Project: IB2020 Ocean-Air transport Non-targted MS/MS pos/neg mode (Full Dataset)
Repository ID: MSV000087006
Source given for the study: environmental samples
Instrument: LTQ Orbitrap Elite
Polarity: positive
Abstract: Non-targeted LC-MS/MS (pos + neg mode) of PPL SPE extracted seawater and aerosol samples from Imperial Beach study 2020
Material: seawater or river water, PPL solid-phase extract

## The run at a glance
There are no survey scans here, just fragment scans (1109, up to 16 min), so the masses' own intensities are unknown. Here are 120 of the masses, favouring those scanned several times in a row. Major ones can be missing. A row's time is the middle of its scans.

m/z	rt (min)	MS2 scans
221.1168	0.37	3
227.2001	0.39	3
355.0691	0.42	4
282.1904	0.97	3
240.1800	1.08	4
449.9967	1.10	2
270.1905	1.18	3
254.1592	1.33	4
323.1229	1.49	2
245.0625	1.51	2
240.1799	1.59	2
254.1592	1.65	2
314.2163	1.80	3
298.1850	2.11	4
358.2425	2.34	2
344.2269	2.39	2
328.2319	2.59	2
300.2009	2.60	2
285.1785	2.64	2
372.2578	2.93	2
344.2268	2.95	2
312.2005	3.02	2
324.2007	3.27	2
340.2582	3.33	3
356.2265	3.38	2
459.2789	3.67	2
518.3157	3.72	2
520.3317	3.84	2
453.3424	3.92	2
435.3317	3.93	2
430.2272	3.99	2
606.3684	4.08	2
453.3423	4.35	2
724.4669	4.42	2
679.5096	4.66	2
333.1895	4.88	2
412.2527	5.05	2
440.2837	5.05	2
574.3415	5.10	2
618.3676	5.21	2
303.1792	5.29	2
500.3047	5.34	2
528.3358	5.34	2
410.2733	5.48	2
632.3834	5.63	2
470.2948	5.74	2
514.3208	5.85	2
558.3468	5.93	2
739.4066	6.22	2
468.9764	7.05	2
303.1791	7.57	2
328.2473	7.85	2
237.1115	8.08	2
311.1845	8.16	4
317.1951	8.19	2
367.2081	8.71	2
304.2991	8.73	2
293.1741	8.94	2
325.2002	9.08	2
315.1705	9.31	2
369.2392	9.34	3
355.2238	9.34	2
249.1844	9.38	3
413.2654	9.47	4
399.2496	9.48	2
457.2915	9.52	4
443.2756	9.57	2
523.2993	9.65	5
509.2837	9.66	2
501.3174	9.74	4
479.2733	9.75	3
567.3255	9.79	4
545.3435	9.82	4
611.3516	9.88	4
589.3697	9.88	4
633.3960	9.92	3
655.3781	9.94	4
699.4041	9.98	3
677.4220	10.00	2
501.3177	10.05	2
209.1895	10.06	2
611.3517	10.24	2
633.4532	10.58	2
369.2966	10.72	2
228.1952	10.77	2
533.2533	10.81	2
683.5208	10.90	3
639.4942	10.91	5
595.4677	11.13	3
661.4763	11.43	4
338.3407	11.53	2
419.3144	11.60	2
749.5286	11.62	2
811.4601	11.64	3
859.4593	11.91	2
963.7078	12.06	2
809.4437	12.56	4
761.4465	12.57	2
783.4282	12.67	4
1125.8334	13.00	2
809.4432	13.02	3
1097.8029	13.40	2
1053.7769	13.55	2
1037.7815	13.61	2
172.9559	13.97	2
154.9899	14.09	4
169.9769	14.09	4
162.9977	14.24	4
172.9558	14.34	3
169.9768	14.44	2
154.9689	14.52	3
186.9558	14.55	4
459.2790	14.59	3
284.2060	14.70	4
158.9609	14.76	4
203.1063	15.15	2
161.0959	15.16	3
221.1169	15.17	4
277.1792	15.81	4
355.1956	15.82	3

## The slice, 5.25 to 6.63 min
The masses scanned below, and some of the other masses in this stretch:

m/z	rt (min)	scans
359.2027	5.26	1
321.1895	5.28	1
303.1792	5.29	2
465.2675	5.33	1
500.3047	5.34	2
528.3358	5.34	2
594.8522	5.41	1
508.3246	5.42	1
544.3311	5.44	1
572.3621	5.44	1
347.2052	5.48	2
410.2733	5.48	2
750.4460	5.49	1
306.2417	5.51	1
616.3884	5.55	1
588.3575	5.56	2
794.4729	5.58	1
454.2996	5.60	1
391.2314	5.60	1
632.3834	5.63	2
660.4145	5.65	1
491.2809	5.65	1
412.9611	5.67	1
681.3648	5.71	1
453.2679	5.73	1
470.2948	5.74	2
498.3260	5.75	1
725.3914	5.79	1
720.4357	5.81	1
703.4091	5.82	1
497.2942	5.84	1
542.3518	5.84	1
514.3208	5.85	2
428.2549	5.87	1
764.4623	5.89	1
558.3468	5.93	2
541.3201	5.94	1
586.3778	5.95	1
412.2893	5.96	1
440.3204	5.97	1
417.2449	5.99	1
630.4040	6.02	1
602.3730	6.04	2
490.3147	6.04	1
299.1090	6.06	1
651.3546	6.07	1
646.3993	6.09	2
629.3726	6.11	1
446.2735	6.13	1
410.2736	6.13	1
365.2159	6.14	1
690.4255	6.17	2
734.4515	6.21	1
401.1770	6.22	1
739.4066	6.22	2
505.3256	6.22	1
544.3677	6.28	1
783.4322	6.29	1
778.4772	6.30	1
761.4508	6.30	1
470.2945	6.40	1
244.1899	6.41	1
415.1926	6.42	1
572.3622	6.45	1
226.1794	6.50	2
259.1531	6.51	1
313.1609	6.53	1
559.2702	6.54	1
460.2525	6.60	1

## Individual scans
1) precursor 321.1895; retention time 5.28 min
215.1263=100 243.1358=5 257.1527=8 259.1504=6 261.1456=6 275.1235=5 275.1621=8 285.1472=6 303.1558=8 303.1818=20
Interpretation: Tentative composition C15H29O7+. (p = 0.51)

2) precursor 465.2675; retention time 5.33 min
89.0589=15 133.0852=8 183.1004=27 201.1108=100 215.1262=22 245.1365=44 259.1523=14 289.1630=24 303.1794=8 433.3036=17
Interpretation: Fragments: 289.1630 C14H25O6+, 245.1365 C12H21O5+, 215.1262 C11H19O4+, 201.1108 C10H17O4+, 183.1004 C10H15O3+, 89.0589 C4H9O2+. Ion C22H41O10+, likely [M+H]+ of C22H40O10; structure open. (p = 0.83).
Candidates for C22H40O10 [M+H]+, with the chance of each:
  O=C1CCCCCCC(=O)OCCOCCOCCOCCOCCOCCOCCO1 (in silico), p=0.10
  something else, p=0.90

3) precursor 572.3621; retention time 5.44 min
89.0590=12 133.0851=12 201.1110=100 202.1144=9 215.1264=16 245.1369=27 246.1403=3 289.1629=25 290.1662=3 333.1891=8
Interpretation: Fragments: 289.1629 C14H25O6+, 245.1369 C12H21O5+, 215.1264 C11H19O4+, 201.1110 C10H17O4+, 133.0851 C6H13O3+, 89.0590 C4H9O2+. Ion C26H54NO12+, likely [M+NH4]+ of C26H50O12; structure open. (p = 0.92)

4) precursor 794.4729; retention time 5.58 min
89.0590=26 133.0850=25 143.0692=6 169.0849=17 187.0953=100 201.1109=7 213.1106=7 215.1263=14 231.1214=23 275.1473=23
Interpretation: Assigned ions: 275.1473 C13H23O6+, 231.1214 C11H19O5+, 187.0953 C9H15O4+, 169.0849 C9H13O3+, 133.0850 C6H13O3+, 89.0590 C4H9O2+. Ion C35H72NO18+, likely [M+NH4]+ of C35H68O18; structure open. (p = 0.82)

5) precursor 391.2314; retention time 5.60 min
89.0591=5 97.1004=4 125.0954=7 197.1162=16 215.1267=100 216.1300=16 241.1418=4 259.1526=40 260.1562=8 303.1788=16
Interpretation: Assigned product ions: 303.1788 C15H27O6+, 259.1526 C13H23O5+, 215.1267 C11H19O4+, 197.1162 C11H17O3+. Ion C19H35O8+, likely [M+H]+ of C19H34O8; structure open. (p = 0.79).
Candidates for C19H34O8 [M+H]+, with the chance of each:
  O=C1CCCCCCCC(=O)OCCOCCOCCOCCOCCO1 (in silico), p=0.19
  something else, p=0.81

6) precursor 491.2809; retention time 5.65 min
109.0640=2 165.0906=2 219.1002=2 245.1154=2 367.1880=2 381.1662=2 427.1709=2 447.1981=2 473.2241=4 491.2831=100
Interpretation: Low-mass fragments fit 165.0906 C10H13O2+, 109.0640 C7H9O+. No formula scored well. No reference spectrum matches.

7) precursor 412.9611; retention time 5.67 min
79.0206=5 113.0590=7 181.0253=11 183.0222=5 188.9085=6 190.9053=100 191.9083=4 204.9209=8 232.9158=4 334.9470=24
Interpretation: Reads as inorganic or metal-containing ion. (p = 0.80)

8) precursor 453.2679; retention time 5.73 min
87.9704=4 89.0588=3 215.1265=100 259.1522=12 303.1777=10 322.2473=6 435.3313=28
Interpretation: Assigned product ions: 303.1777 C15H27O6+, 259.1522 C13H23O5+, 215.1265 C11H19O4+. Ion C21H41O10+, likely [M+H]+ of C21H40O10; structure open. (p = 0.95).
Candidates for C21H40O10 [M+H]+, with the chance of each:
  O=C(CCCCCCCC(=O)OCCOCCOCCO)OCCOCCOCCO (in silico), p=0.09
  O=C(O)CCCCCCCC(=O)OCCOCCOCCOCCOCCOCCO (in silico), p=0.04
  something else, p=0.87

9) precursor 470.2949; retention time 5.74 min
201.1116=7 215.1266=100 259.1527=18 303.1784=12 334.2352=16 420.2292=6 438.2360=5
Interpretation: Comes out with scan 8, and together they fit one molecule, C21H40O10, as [M+H]+ there and [M+NH4]+ here. The ion is then C21H44NO10+.
Candidates for C21H40O10 [M+NH4]+, with the chance of each:
  O=C(O)CCCCCCCC(=O)OCCOCCOCCOCCOCCOCCO (in silico), p=0.21
  something else, p=0.79

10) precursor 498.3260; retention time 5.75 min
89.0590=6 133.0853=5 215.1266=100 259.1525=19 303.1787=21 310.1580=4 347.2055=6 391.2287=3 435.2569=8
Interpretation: Fragment formulas: 435.2569 C21H39O9+, 259.1525 C13H23O5+, 215.1266 C11H19O4+, 89.0590 C4H9O2+. Ion C23H48NO10+, likely [M+NH4]+ of C23H44O10; structure open. (p = 0.76)

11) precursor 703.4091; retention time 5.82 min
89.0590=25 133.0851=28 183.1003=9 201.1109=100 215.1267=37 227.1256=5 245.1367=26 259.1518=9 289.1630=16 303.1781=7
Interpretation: Fragments: 215.1267 C11H19O4+, 201.1109 C10H17O4+, 133.0851 C6H13O3+. The ion is C32H63O16+. (p = 0.93)

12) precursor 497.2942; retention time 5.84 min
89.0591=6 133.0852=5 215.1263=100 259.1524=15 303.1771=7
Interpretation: Assigned ions: 259.1524 C13H23O5+, 215.1263 C11H19O4+. Ion C23H45O11+, likely [M+H]+ of C23H44O11; structure open. (p = 0.84).
Candidates for C23H44O11 [M+H]+, with the chance of each:
  O=C(CCCCCCCC(=O)OCCOCCOCCOCCO)OCCOCCOCCO (in silico), p=0.08
  O=C(O)CCCCCCCC(=O)OCCOCCOCCOCCOCCOCCOCCO (in silico), p=0.05
  something else, p=0.87

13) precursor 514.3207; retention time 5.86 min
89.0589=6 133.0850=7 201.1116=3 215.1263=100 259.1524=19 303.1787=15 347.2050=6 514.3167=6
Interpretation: Comes out with scan 12, and together they fit one molecule, C23H44O11, as [M+H]+ there and [M+NH4]+ here. That would make the ion C23H48NO11+.
Candidates for C23H44O11 [M+NH4]+, with the chance of each:
  O=C(O)CCCCCCCC(=O)OCCOCCOCCOCCOCCOCCOCCO (in silico), p=0.15
  O=C(CCCCCCCC(=O)OCCOCCOCCOCCO)OCCOCCOCCO (in silico), p=0.07
  something else, p=0.78

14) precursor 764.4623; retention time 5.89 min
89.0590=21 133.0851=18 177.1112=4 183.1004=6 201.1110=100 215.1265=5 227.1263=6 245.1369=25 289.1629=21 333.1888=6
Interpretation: Assigned ions: 245.1369 C12H21O5+, 201.1110 C10H17O4+, 89.0590 C4H9O2+. Ion C34H70NO17+, likely [M+NH4]+ of C34H66O17; structure open. (p = 0.83).
Candidates for C34H66O17 [M+NH4]+, with the chance of each:
  O=C(O)CCCCCCC(=O)OCCOCCOCCOCCOCCOCCOCCOCCOCCOCCOCCOCCOCCO (in silico), p=0.15
  something else, p=0.85

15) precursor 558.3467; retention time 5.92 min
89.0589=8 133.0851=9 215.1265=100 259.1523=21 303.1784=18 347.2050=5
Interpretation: Peaks explained: 303.1784 C15H27O6+, 259.1523 C13H23O5+, 215.1265 C11H19O4+. Ion C25H52NO12+, likely [M+NH4]+ of C25H48O12; structure open. (p = 0.99).
Candidates for C25H48O12 [M+NH4]+, with the chance of each:
  O=C(O)CCCCCCCC(=O)OCCOCCOCCOCCOCCOCCOCCOCCO (in silico), p=0.13
  O=C(CCCCCCCC(=O)OCCOCCOCCOCCO)OCCOCCOCCOCCO (in silico), p=0.09
  something else, p=0.78

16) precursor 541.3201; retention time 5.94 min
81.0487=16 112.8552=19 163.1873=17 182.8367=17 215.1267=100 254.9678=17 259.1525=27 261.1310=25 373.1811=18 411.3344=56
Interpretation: Tentative composition C25H49O12+. A better scan would help confirm this.

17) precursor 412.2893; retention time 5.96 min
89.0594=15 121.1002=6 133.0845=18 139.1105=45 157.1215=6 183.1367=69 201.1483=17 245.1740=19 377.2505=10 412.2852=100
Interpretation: Mass differences fit H2O + NH3 to 377.2505. Ranked ion formulas (unconfirmed): C19H42NO8+, score 0.61. Assuming C19H42NO8+: fragments: 201.1483 C11H21O3+, 183.1367 C11H19O2+, 139.1105 C9H15O+, 133.0845 C6H13O3+. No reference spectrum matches.

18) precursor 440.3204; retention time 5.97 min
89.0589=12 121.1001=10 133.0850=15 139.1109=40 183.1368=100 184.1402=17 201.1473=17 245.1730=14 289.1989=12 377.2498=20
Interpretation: Ion C21H46NO8+, likely [M+NH4]+ of C21H42O8; structure open. A better scan would help confirm this. (p = 0.82)

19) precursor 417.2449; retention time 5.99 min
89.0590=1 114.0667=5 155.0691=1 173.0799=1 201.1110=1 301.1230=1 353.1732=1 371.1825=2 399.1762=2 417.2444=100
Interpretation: Ion C19H38NaO8+, likely [M+Na]+ of C19H38O8; structure open. This ion alone may not settle the call. (p = 0.92)

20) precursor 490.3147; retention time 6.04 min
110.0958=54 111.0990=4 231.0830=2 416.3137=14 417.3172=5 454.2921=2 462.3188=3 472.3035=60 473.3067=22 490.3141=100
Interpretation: Mass differences fit H2O to 472.3035, C2H2O3 to 416.3137. Peaks explained: 472.3035 C28H42NO5+, 110.0958 C7H12N+. Tentative composition C28H44NO6+. (p = 0.62).
Candidates for C28H43NO6 [M+H]+, with the chance of each:
  Borrelidin, CC1CC(C)CC(C)C(O)C(C#N)=CC=CCC(C2CCCC2C(=O)O)OC(=O)CC(O)C(C)C1, p=0.18
  something else, p=0.82

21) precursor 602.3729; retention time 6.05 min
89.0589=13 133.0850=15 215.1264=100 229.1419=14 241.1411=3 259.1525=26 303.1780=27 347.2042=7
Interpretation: Fragment formulas: 303.1780 C15H27O6+, 259.1525 C13H23O5+, 215.1264 C11H19O4+. Ion C27H56NO13+, likely [M+NH4]+ of C27H52O13; structure open. (p = 0.97).
Candidates for C27H52O13 [M+NH4]+, with the chance of each:
  O=C(O)CCCCCCCC(=O)OCCOCCOCCOCCOCCOCCOCCOCCOCCO (in silico), p=0.15
  O=C(CCCCCCCC(=O)OCCOCCOCCOCCOCCO)OCCOCCOCCOCCO (in silico), p=0.07
  something else, p=0.78

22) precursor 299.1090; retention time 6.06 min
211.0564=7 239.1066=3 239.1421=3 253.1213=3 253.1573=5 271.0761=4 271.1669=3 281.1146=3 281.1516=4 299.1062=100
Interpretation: Likely calcium adduct ion: CaC12H23N2O2S+. (p = 0.62)

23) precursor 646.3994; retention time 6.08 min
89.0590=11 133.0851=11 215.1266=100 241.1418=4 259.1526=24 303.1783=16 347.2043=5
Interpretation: Fragment formulas: 303.1783 C15H27O6+, 259.1526 C13H23O5+, 215.1266 C11H19O4+, 133.0851 C6H13O3+. Ion C29H60NO14+, likely [M+NH4]+ of C29H56O14; structure open. (p = 0.99).
Candidates for C29H56O14 [M+NH4]+, with the chance of each:
  O=C(O)CCCCCCCC(=O)OCCOCCOCCOCCOCCOCCOCCOCCOCCOCCO (in silico), p=0.16
  something else, p=0.84

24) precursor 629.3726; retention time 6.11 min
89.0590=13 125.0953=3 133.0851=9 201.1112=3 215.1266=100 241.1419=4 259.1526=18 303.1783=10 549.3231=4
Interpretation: Appears at about the same time as scan 23, and the two masses fit one molecule, C29H56O14, as [M+NH4]+ there and [M+H]+ here. So this ion is probably C29H57O14+.
Candidates for C29H56O14 [M+H]+, with the chance of each:
  O=C(O)CCCCCCCC(=O)OCCOCCOCCOCCOCCOCCOCCOCCOCCOCCO (in silico), p=0.14
  O=C(CCCCCCCC(=O)OCCOCCOCCOCCOCCO)OCCOCCOCCOCCOCCO (in silico), p=0.03
  O=C(CCCCCCCC(=O)OCCOCCOCCOCCOCCOCCO)OCCOCCOCCOCCO (in silico), p=0.03
  something else, p=0.80

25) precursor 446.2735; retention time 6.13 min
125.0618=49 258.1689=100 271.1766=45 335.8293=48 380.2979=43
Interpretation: Tentative composition C22H40NO8+. This ion alone may not settle the call. (p = 0.65)

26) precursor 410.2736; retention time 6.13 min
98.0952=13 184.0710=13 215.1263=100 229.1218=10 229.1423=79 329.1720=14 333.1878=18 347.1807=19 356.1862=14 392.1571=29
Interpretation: Low-mass fragments fit 98.0952 C6H12N+. Ranked ion formulas (unconfirmed): C19H40NO8+, score 0.18. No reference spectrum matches.

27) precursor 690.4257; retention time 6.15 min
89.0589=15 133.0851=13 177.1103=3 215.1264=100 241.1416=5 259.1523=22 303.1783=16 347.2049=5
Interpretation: Peaks explained: 303.1783 C15H27O6+, 259.1523 C13H23O5+, 215.1264 C11H19O4+, 89.0589 C4H9O2+. Ion C31H64NO15+, likely [M+NH4]+ of C31H60O15; structure open. (p = 0.99).
Candidates for C31H60O15 [M+NH4]+, with the chance of each:
  O=C(O)CCCCCCCC(=O)OCCOCCOCCOCCOCCOCCOCCOCCOCCOCCOCCO (in silico), p=0.20
  something else, p=0.80

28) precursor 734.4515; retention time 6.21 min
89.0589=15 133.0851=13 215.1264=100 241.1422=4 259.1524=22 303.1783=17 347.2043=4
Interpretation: Fragments: 303.1783 C15H27O6+, 259.1524 C13H23O5+, 215.1264 C11H19O4+. Ion C33H68NO16+, likely [M+NH4]+ of C33H64O16; structure open. (p = 0.87)

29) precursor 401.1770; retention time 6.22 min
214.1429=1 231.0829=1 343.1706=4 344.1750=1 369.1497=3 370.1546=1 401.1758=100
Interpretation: Mass differences fit CH4O to 369.1497. No formula scored well. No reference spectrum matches.

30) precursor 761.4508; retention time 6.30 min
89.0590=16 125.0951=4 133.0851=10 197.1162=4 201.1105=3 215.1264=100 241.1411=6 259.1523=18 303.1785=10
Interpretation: Fragments: 259.1523 C13H23O5+, 215.1264 C11H19O4+, 133.0851 C6H13O3+, 89.0590 C4H9O2+. The ion is C35H69O17+. (p = 0.94)

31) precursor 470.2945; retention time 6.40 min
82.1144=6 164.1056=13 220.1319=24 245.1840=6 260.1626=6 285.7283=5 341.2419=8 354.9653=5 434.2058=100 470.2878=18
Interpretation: The ion is C21H44NO10+. A better scan would help confirm this.

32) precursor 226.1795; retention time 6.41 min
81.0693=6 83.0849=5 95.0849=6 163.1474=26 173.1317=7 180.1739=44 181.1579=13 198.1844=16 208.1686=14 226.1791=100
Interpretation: Fragments: 198.1844 C12H24NO+, 180.1739 C12H22N+, 163.1474 C12H19+. The ion is C13H24NO2+. (p = 0.99)

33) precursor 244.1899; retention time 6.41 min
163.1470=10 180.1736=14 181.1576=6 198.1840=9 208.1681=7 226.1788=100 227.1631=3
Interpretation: Fragment formulas: 226.1788 C13H24NO2+, 180.1736 C12H22N+, 163.1470 C12H19+. Ion C13H26NO3+, likely [M+H]+ of C13H25NO3; structure open. (p = 0.96).
Candidates for C13H25NO3 [M+H]+, with the chance of each:
  13-amino-13-oxotridecanoic acid, NC(=O)CCCCCCCCCCCC(=O)O (in silico), p=0.21
  something else, p=0.79

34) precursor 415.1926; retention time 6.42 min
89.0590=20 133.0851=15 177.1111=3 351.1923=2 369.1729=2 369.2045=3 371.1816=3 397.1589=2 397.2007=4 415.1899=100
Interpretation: Low-mass fragments fit 133.0851 C6H13O3+, 89.0590 C4H9O2+. Possible markers: 133.0851 (polyethylene glycol unit), 89.0590 (polyethylene glycol unit). No formula scored well. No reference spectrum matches.

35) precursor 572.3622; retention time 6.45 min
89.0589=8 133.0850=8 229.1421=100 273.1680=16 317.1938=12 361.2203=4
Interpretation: Assigned ions: 273.1680 C14H25O5+, 229.1421 C12H21O4+. Tentatively O=C(CCCCCCCCC(=O)OCCOCCOCCOCCO)OCCOCCOCCOCCO (C26H50O12, [M+NH4]+). (p = 0.67).
Candidates for C26H50O12 [M+NH4]+, with the chance of each:
  O=C(CCCCCCCCC(=O)OCCOCCOCCOCCO)OCCOCCOCCOCCO, p=0.67
  something else, p=0.33

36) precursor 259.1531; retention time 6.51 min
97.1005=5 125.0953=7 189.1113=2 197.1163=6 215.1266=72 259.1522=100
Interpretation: Assigned product ions: 215.1266 C11H19O4+, 197.1163 C11H17O3+, 125.0953 C8H13O+. Tentatively 1,4,7-trioxacyclohexadecane-8,16-dione, O=C1CCCCCCCC(=O)OCCOCCO1 or a related isomer (C13H22O5, [M+H]+). (p = 0.51).
Candidates, with the chance of each:
  1,4,7-trioxacyclohexadecane-8,16-dione, O=C1CCCCCCCC(=O)OCCOCCO1 as [M+H]+, p=0.33
  9-[2-(2-hydroxyethoxy)ethoxy]-9-oxononanoic acid, O=C(O)CCCCCCCC(=O)OCCOCCO as [M+H-H2O]+, p=0.05
  bis(2-hydroxyethyl) nonanedioate, O=C(CCCCCCCC(=O)OCCO)OCCO as [M+H-H2O]+, p=0.04
  something else, p=0.58

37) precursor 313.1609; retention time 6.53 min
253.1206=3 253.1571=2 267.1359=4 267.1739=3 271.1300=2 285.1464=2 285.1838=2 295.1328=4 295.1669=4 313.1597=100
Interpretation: No formula scored well. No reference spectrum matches.

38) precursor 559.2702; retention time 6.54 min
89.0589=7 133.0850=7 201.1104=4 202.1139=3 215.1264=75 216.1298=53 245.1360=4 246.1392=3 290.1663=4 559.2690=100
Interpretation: Low-mass fragments fit 133.0850 C6H13O3+, 89.0589 C4H9O2+. No formula scored well. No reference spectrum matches.

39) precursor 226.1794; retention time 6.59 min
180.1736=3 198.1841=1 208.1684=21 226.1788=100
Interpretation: Assigned product ions: 208.1684 C13H22NO+, 198.1841 C12H24NO+, 180.1736 C12H22N+. The ion is C13H24NO2+. (p = 0.99)

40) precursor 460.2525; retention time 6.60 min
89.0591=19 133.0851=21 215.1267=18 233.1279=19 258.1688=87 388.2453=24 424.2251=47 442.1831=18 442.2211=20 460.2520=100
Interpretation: Low-mass fragments fit 133.0851 C6H13O3+, 89.0591 C4H9O2+. Possible markers: 133.0851 (polyethylene glycol unit), 89.0591 (polyethylene glycol unit). No formula scored well. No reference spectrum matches.

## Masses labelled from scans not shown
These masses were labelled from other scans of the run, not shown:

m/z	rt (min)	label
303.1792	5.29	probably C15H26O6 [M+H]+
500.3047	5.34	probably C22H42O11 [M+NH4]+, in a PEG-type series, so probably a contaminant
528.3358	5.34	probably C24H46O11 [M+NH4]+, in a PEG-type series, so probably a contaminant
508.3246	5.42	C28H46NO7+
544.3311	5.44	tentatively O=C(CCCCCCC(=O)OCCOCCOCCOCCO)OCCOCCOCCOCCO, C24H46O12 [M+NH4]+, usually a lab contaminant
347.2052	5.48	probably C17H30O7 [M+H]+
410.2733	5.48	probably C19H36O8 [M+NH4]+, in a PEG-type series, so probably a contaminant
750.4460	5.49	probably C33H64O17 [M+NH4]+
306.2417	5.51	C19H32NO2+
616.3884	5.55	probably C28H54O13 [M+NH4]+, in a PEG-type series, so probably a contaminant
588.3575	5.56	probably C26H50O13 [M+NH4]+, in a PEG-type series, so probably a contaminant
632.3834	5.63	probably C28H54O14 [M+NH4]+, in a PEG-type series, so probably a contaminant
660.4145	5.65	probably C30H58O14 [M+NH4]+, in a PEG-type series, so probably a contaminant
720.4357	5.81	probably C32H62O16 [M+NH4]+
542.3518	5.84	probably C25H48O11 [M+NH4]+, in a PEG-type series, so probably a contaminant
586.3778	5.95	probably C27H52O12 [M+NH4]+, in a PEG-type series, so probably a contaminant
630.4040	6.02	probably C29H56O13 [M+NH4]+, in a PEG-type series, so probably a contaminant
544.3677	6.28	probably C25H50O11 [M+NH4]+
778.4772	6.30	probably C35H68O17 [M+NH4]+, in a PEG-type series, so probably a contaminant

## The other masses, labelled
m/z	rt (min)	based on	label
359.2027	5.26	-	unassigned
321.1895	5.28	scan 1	tentatively C15H29O7+
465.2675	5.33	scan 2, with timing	probably [M+H-H2O]+ of the molecule that gives 500.3047 (C22H42O11), in a PEG-type series, so probably a contaminant
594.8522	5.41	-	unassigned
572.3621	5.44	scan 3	probably C26H50O12 [M+NH4]+, in a PEG-type series, so probably a contaminant
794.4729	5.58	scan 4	probably C35H68O18 [M+NH4]+
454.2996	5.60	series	probably an ethoxylated polymer, in a series 44.026 Da apart in neutral mass
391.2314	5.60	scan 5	probably C19H34O8 [M+H]+
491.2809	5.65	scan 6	unassigned
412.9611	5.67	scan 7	probably an inorganic or metal-containing ion
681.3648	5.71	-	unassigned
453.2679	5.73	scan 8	probably C21H40O10 [M+H]+
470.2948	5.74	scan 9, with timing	probably [M+NH4]+ of the molecule that gives 453.2679 (C21H40O10)
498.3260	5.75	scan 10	probably C23H44O10 [M+NH4]+, in a PEG-type series, so probably a contaminant
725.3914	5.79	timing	probably [M+Na]+ of the molecule that gives 720.4357 (C32H62O16)
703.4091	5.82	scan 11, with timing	probably [M+H]+ of the molecule that gives 720.4357 (C32H62O16)
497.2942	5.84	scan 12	probably C23H44O11 [M+H]+
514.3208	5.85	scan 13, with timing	probably [M+NH4]+ of the molecule that gives 497.2942 (C23H44O11)
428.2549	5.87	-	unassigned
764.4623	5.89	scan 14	probably C34H66O17 [M+NH4]+
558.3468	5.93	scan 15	probably C25H48O12 [M+NH4]+, in a PEG-type series, so probably a contaminant
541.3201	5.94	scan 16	tentatively C25H49O12+
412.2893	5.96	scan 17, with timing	probably [M+NH4]+ of the molecule that gives 417.2449 (C19H38O8)
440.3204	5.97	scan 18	probably C21H42O8 [M+NH4]+
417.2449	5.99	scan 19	probably C19H38O8 [M+Na]+
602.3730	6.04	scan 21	probably C27H52O13 [M+NH4]+, in a PEG-type series, so probably a contaminant
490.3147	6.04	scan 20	tentatively C28H44NO6+
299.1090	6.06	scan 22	probably a calcium adduct ion
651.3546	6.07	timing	probably [M+Na]+ of the molecule that gives 629.3726 (C29H56O14)
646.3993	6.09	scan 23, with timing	probably [M+NH4]+ of the molecule that gives 629.3726 (C29H56O14)
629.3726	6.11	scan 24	probably C29H56O14 [M+H]+
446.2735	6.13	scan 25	tentatively C22H40NO8+
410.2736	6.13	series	probably an ethoxylated polymer, in a series 44.026 Da apart in neutral mass
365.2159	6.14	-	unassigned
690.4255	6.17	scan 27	probably C31H60O15 [M+NH4]+, in a PEG-type series, so probably a contaminant
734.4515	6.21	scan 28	probably C33H64O16 [M+NH4]+, in a PEG-type series, so probably a contaminant
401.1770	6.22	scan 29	unassigned
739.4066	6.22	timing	probably [M+Na]+ of the molecule that gives 734.4515 (C33H64O16), in a PEG-type series, so probably a contaminant
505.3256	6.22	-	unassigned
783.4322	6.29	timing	probably [M+Na]+ of the molecule that gives 778.4772 (C35H68O17), in a PEG-type series, so probably a contaminant
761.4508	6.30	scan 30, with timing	probably [M+H]+ of the molecule that gives 778.4772 (C35H68O17), in a PEG-type series, so probably a contaminant
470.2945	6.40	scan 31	probably C21H44NO10+, in a PEG-type series, so probably a contaminant
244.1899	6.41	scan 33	probably C13H25NO3 [M+H]+
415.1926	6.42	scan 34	unassigned
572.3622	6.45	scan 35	tentatively O=C(CCCCCCCCC(=O)OCCOCCOCCOCCO)OCCOCCOCCOCCO, C26H50O12 [M+NH4]+, usually a lab contaminant
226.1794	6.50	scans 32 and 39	C13H24NO2+
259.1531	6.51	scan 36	tentatively 1,4,7-trioxacyclohexadecane-8,16-dione or an isomer, C13H22O5 [M+H]+, usually a lab contaminant
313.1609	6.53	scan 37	unassigned
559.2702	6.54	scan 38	unassigned
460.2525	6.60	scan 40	unassigned

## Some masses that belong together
- At 5.34 min, 2 masses probably come from one molecule, C22H42O11, in a PEG-type series, so probably a contaminant: 500.3047 [M+NH4]+ and 465.2675 [M+H-H2O]+.
- At 5.73 min, 2 masses probably come from one molecule, C21H40O10: 453.2679 [M+H]+ and 470.2948 [M+NH4]+.
- At 5.81 min, 3 masses probably come from one molecule, C32H62O16: 720.4357 [M+NH4]+, 703.4091 [M+H]+ and 725.3914 [M+Na]+.
- At 5.84 min, 2 masses probably come from one molecule, C23H44O11: 497.2942 [M+H]+ and 514.3208 [M+NH4]+.
- At 5.99 min, 2 masses probably come from one molecule, C19H38O8: 417.2449 [M+Na]+ and 412.2893 [M+NH4]+.
- At 6.11 min, 3 masses probably come from one molecule, C29H56O14: 629.3726 [M+H]+, 651.3546 [M+Na]+ and 646.3993 [M+NH4]+.
- At 6.21 min, 2 masses probably come from one molecule, C33H64O16, in a PEG-type series, so probably a contaminant: 734.4515 [M+NH4]+ and 739.4066 [M+Na]+.
- At 6.30 min, 3 masses probably come from one molecule, C35H68O17, in a PEG-type series, so probably a contaminant: 778.4772 [M+NH4]+, 761.4508 [M+H]+ and 783.4322 [M+Na]+.